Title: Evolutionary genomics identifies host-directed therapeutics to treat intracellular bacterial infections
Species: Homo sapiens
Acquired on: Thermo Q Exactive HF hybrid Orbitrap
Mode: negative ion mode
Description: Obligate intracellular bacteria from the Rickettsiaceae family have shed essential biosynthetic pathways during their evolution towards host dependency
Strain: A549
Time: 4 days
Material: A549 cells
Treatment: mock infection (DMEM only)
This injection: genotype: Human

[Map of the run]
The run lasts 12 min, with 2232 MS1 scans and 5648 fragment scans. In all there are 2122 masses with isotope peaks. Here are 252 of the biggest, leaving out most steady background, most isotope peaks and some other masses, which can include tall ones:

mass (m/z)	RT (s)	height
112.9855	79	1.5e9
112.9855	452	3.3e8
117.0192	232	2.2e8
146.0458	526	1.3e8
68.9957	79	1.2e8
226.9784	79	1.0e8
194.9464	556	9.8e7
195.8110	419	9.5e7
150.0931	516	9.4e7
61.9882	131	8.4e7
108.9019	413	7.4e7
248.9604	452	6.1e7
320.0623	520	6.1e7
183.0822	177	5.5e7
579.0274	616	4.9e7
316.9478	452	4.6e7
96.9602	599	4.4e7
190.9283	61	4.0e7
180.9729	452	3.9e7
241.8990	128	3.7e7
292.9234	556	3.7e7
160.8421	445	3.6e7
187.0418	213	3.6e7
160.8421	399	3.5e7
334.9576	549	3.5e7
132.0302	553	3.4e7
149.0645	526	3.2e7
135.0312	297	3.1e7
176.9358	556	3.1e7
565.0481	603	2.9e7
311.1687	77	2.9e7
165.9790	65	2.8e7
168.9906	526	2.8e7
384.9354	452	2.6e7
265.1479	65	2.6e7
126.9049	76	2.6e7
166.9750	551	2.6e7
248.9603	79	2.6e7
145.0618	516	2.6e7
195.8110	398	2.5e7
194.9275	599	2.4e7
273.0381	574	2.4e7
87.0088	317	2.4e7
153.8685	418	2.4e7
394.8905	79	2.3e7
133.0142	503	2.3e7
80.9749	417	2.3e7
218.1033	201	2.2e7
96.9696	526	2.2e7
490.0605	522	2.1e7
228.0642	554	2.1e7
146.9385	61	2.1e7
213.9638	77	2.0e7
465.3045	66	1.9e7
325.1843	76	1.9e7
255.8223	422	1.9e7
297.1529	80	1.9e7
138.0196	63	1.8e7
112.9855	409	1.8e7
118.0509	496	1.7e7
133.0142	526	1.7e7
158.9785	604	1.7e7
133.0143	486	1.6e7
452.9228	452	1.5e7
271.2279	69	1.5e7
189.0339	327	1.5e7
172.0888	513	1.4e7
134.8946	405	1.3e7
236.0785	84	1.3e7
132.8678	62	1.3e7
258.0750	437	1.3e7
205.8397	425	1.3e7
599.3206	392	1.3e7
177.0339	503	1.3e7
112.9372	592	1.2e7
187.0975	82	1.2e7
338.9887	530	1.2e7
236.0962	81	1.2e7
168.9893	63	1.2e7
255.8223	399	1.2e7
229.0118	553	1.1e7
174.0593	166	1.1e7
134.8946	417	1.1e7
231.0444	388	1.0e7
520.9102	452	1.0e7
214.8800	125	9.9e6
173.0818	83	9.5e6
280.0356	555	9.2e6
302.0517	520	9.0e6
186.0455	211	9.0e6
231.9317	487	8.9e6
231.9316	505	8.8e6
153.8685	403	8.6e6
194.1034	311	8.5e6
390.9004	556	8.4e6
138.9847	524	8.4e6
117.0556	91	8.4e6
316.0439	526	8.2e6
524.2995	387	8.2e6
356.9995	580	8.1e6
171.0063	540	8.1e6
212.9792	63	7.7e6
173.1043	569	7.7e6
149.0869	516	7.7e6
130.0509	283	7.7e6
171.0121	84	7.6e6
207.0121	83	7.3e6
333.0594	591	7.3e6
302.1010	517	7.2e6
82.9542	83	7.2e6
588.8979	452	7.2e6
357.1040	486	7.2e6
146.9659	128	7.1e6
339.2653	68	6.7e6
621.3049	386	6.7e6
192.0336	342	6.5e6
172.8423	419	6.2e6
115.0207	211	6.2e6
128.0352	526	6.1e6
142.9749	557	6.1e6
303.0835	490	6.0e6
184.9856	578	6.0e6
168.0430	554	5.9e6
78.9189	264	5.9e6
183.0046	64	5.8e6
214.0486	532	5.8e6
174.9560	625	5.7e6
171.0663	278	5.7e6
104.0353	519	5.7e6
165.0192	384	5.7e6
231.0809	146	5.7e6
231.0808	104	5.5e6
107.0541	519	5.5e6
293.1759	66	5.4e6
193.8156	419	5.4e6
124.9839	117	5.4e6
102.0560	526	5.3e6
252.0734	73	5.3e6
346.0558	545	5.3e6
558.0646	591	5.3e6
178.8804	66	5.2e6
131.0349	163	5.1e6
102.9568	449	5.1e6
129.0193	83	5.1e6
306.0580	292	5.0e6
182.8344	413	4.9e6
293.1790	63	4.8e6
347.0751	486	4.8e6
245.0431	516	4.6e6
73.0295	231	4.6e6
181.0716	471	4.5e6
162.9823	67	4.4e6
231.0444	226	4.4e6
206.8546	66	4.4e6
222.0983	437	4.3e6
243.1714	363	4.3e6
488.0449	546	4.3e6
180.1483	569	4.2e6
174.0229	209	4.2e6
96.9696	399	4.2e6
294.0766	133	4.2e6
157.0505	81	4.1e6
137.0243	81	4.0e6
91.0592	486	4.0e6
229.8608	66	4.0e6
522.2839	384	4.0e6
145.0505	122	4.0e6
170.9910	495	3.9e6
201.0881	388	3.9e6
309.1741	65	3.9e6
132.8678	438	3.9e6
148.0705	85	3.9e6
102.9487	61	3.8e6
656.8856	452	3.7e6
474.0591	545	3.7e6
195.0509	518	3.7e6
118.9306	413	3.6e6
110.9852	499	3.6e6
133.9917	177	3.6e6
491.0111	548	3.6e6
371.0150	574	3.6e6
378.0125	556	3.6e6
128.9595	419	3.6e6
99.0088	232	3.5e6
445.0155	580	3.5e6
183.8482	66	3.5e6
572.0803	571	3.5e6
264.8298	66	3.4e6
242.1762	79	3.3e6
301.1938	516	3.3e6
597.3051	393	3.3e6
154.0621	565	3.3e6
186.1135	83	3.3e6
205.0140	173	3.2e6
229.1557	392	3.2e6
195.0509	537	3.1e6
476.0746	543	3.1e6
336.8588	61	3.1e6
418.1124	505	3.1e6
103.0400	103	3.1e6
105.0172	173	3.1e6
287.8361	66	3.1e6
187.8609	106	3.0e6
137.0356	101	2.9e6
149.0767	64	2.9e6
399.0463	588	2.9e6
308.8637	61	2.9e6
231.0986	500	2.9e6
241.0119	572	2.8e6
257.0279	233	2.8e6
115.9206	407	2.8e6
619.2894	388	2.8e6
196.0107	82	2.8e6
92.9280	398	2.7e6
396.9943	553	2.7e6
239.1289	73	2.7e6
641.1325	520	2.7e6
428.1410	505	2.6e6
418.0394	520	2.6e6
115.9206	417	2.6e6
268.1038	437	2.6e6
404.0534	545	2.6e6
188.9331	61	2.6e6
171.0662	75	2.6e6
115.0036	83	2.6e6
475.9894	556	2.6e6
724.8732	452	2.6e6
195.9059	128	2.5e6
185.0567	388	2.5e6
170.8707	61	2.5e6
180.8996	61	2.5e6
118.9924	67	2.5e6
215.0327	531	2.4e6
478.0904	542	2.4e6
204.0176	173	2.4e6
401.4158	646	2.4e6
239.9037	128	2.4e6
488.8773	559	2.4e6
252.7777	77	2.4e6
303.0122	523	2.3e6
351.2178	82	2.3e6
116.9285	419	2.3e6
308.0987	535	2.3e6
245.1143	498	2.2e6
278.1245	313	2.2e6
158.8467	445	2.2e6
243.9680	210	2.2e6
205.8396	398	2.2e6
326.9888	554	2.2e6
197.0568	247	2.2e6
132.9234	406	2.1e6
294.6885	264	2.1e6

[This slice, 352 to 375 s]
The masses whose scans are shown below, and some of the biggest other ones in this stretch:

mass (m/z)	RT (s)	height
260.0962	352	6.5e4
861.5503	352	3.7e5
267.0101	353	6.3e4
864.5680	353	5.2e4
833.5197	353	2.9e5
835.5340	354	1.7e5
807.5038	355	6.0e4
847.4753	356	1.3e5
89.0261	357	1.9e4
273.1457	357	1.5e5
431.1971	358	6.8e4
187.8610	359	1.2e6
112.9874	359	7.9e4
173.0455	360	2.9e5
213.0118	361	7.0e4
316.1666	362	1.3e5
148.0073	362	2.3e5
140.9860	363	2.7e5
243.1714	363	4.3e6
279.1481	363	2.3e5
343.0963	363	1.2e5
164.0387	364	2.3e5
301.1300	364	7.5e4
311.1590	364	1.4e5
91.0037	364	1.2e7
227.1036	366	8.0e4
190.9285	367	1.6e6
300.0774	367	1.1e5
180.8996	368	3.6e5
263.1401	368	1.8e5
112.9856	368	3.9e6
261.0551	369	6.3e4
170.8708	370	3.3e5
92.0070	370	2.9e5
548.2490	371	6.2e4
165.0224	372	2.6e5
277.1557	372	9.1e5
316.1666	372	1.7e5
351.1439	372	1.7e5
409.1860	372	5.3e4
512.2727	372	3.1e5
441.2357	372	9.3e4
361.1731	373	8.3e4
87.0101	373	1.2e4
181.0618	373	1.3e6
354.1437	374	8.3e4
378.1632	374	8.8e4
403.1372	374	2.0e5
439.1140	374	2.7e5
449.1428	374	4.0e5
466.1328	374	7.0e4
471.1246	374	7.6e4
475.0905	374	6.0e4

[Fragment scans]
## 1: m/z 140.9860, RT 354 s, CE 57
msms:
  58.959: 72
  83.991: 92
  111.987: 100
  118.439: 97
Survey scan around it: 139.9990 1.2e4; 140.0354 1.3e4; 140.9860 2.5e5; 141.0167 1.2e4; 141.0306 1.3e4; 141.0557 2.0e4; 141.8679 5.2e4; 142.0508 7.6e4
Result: Best ion formula, uncertain: C2H5O5S-. This ion alone may not settle the call. Much of the strong signal is not assigned to this ion.

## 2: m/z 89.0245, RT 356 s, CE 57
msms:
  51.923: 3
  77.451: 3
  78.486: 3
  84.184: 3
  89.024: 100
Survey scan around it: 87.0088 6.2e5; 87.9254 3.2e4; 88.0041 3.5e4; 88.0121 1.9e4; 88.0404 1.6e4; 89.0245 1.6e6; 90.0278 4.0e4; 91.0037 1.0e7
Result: The ion is C3H5O3-. This scan alone may not settle the call.

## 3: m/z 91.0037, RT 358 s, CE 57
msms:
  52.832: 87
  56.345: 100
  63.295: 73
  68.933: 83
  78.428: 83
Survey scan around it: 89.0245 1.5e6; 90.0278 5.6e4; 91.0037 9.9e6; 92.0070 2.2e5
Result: Best ion formula, uncertain: C2H3O4-. This scan alone may not settle the call. Much of the strong signal is not assigned to this ion.

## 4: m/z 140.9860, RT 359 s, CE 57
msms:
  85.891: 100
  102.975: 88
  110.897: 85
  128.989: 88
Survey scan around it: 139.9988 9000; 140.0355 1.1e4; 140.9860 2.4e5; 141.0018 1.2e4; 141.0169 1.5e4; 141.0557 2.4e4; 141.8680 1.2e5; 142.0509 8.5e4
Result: Reads as inorganic or metal-containing ion.

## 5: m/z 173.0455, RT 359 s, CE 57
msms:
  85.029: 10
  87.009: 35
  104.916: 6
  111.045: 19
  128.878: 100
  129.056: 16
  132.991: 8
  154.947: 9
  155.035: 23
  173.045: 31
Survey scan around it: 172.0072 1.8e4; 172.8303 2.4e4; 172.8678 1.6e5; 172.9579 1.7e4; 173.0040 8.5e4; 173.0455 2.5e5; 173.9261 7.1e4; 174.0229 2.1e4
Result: The ion is C7H9O5-. The spectrum may be mixed.
Fragment ions: 85.029 C4H5O2- (loss of C3H4O3) | 87.009 C3H3O3- (loss of C4H6O2) | 111.045 C6H7O2- (loss of CH2O3) | 129.056 C6H9O3- (loss of CO2) | 155.035 C7H7O4- (loss of H2O) | 173.045 C7H9O5- precursor

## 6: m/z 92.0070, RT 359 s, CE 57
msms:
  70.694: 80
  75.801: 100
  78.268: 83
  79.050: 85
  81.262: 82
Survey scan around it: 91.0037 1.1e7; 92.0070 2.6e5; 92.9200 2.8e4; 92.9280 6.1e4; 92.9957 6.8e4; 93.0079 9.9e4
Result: Best ion formula, uncertain: C2H3O4-. The selected precursor is its M+1 isotope peak.

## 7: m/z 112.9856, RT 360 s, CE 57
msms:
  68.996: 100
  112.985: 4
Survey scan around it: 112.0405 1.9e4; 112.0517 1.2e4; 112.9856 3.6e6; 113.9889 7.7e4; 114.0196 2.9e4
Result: [M-H]- of C2HF3O2; best candidate, uncertain: Trifluoroacetic acid, O=C(O)C(F)(F)F. Likely class: Carboxylic acids and derivatives. This scan alone may not settle the call.
Fragment ions: 68.996 CF3- (loss of CO2) | 112.985 C2F3O2- precursor
Ranked candidates for C2HF3O2 [M-H]-: Trifluoroacetic acid, O=C(O)C(F)(F)F, p=0.51 | 2,2-difluoro-2-hydroxyacetyl fluoride, O=C(F)C(O)(F)F, p=0.08 | 3,3,4-trifluorodioxetane, FC1OOC1(F)F, p=0.03 | other, p=0.38

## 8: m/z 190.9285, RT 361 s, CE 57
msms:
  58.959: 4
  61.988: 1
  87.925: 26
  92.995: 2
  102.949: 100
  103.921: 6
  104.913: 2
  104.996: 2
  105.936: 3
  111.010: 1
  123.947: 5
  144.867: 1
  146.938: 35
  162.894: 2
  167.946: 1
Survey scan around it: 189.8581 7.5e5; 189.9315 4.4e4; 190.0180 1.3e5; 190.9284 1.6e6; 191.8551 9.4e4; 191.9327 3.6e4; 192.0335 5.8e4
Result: Reads as inorganic or metal-containing ion.

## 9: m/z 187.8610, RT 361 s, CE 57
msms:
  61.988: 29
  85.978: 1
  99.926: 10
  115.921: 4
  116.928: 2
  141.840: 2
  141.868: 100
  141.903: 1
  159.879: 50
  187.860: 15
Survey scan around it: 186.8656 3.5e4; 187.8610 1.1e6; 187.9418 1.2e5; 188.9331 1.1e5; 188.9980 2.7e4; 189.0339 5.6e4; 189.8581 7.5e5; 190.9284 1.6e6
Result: Reads as inorganic or metal-containing ion.

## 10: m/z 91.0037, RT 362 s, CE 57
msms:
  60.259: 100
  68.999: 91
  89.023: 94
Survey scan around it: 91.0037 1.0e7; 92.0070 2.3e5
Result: Best ion formula, uncertain: C2H3O4-. This scan alone may not settle the call. Much of the strong signal is not assigned to this ion.

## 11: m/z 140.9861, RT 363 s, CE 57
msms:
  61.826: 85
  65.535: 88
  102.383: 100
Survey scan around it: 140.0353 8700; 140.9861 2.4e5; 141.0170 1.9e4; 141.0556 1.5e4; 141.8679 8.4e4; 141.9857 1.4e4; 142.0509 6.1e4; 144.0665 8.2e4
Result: Best ion formula, uncertain: C2H5O5S-. This ion alone may not settle the call. Much of the strong signal is not assigned to this ion.

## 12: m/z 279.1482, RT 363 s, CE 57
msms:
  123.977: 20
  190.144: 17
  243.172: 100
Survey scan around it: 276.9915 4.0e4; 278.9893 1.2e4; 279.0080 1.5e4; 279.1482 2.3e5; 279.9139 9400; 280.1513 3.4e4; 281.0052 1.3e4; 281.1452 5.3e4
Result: [M+Cl]- of C12H24N2O3; a weak lead is Leucylleucine, CC(C)CC(N)C(=O)NC(CC(C)C)C(=O)O or something close to it. Likely class: Carboxylic acids and derivatives. This scan alone may not settle the call.
Fragment ions: 243.172 C12H23N2O3- (loss of HCl)

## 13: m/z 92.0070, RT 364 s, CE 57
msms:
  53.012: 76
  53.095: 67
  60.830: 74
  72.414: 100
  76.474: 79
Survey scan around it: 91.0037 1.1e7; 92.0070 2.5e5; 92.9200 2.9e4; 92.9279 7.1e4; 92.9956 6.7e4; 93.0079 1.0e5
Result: Best ion formula, uncertain: C2H3O4-. The selected precursor is its M+1 isotope peak.

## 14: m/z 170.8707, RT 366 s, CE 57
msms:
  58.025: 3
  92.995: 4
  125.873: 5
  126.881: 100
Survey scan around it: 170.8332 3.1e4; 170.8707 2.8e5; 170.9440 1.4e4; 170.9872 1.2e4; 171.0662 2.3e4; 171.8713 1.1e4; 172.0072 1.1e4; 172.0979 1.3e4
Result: Reads as inorganic or metal-containing ion. This scan alone may not settle the call.

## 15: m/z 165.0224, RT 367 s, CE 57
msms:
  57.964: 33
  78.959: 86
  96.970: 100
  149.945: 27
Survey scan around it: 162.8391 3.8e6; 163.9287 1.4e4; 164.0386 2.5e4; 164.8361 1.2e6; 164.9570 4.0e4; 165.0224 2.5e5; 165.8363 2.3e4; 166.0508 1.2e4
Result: Reads as inorganic or metal-containing ion. The spectrum may be mixed.

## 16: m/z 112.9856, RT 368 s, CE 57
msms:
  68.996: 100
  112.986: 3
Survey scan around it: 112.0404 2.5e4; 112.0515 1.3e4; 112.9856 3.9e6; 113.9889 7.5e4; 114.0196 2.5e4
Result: [M-H]- of C2HF3O2; best candidate, uncertain: Trifluoroacetic acid, O=C(O)C(F)(F)F. Likely class: Carboxylic acids and derivatives. This scan alone may not settle the call.
Fragment ions: 68.996 CF3- (loss of CO2) | 112.986 C2F3O2- precursor
Ranked candidates for C2HF3O2 [M-H]-: Trifluoroacetic acid, O=C(O)C(F)(F)F, p=0.51 | 2,2-difluoro-2-hydroxyacetyl fluoride, O=C(F)C(O)(F)F, p=0.09 | 3,3,4-trifluorodioxetane, FC1OOC1(F)F, p=0.03 | other, p=0.37

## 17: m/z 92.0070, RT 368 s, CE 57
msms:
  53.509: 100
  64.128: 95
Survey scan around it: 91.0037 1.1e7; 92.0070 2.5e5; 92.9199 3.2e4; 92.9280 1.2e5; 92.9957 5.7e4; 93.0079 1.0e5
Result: Best ion formula, uncertain: C2H3O4-. The selected precursor is its M+1 isotope peak.

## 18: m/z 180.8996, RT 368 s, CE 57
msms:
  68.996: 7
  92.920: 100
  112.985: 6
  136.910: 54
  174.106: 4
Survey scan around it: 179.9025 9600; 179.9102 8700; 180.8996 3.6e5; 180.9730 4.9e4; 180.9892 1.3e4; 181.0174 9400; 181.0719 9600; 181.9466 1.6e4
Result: Reads as inorganic or metal-containing ion. This scan alone may not settle the call.

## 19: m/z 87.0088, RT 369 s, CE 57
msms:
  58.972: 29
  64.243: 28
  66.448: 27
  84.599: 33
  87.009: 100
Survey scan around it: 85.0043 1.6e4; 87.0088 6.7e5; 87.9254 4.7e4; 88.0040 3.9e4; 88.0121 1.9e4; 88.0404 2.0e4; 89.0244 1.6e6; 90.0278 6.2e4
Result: Best ion formula, uncertain: C3H3O3-. This scan alone may not settle the call. Much of the strong signal is not assigned to this ion.

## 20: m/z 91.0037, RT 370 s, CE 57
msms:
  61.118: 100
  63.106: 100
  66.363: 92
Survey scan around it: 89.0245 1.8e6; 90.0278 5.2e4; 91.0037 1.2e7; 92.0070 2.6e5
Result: Best ion formula, uncertain: C2H3O4-. This scan alone may not settle the call. Much of the strong signal is not assigned to this ion.

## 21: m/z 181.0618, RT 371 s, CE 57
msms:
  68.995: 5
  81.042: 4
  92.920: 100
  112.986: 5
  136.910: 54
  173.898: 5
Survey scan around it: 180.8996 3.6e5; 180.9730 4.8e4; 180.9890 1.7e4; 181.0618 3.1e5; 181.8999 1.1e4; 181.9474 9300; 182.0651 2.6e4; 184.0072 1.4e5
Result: Reads as inorganic or metal-containing ion. The spectrum may be mixed.

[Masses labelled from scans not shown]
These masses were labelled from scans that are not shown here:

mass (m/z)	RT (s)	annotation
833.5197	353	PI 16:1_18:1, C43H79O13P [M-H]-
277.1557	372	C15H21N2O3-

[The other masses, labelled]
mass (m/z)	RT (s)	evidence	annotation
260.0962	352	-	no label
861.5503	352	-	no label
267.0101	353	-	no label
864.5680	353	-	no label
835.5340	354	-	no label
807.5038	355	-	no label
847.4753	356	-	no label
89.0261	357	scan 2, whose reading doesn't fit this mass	no label
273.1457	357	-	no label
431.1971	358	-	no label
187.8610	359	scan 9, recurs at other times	probably an inorganic or metal-containing ion (perhaps background, or a peak's tail)
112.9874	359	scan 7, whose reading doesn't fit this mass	no label
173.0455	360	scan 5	C7H9O5- (the spectrum may be mixed)
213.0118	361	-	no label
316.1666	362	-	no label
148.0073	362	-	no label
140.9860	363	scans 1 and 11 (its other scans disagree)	tentatively C2H5O5S- (the spectrum may be mixed)
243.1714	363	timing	probably [M-H]- of the molecule that gives 279.1481 (tentatively Leucylleucine or an isomer)
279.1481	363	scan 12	tentatively Leucylleucine or an isomer, C12H24N2O3 [M+Cl]-
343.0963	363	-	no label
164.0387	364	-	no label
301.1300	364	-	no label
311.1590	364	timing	probably [M-H+HCOONa]- of the molecule that gives 279.1481 (tentatively Leucylleucine or an isomer)
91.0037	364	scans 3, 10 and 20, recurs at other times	tentatively C2H3O4- (the spectrum may be mixed) (perhaps background, or a peak's tail)
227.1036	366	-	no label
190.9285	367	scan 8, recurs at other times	probably an inorganic or metal-containing ion (perhaps background, or a peak's tail)
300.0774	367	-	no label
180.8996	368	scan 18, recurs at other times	probably an inorganic or metal-containing ion (perhaps background, or a peak's tail)
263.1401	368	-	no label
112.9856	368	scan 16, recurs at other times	tentatively Trifluoroacetic acid, C2HF3O2 [M-H]-, usually a lab contaminant (perhaps background, or a peak's tail)
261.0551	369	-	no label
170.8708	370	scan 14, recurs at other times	probably an inorganic or metal-containing ion (perhaps background, or a peak's tail)
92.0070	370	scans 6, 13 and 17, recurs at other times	perhaps an isotope peak of C2H3O4- (perhaps background, or a peak's tail)
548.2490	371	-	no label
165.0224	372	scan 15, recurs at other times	probably an inorganic or metal-containing ion (perhaps background, or a peak's tail)
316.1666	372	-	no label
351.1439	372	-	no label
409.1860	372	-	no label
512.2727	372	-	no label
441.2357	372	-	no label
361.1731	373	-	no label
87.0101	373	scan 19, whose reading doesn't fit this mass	no label
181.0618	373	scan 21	probably an inorganic or metal-containing ion
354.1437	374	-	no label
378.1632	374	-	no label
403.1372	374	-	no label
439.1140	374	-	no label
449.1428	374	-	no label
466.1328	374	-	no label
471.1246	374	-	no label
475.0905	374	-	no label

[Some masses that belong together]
- At 363 s, 3 masses probably come from one molecule, tentatively Leucylleucine or an isomer (C12H24N2O3): 279.1481 [M+Cl]-, 243.1714 [M-H]- and 311.1590 [M-H+HCOONa]-.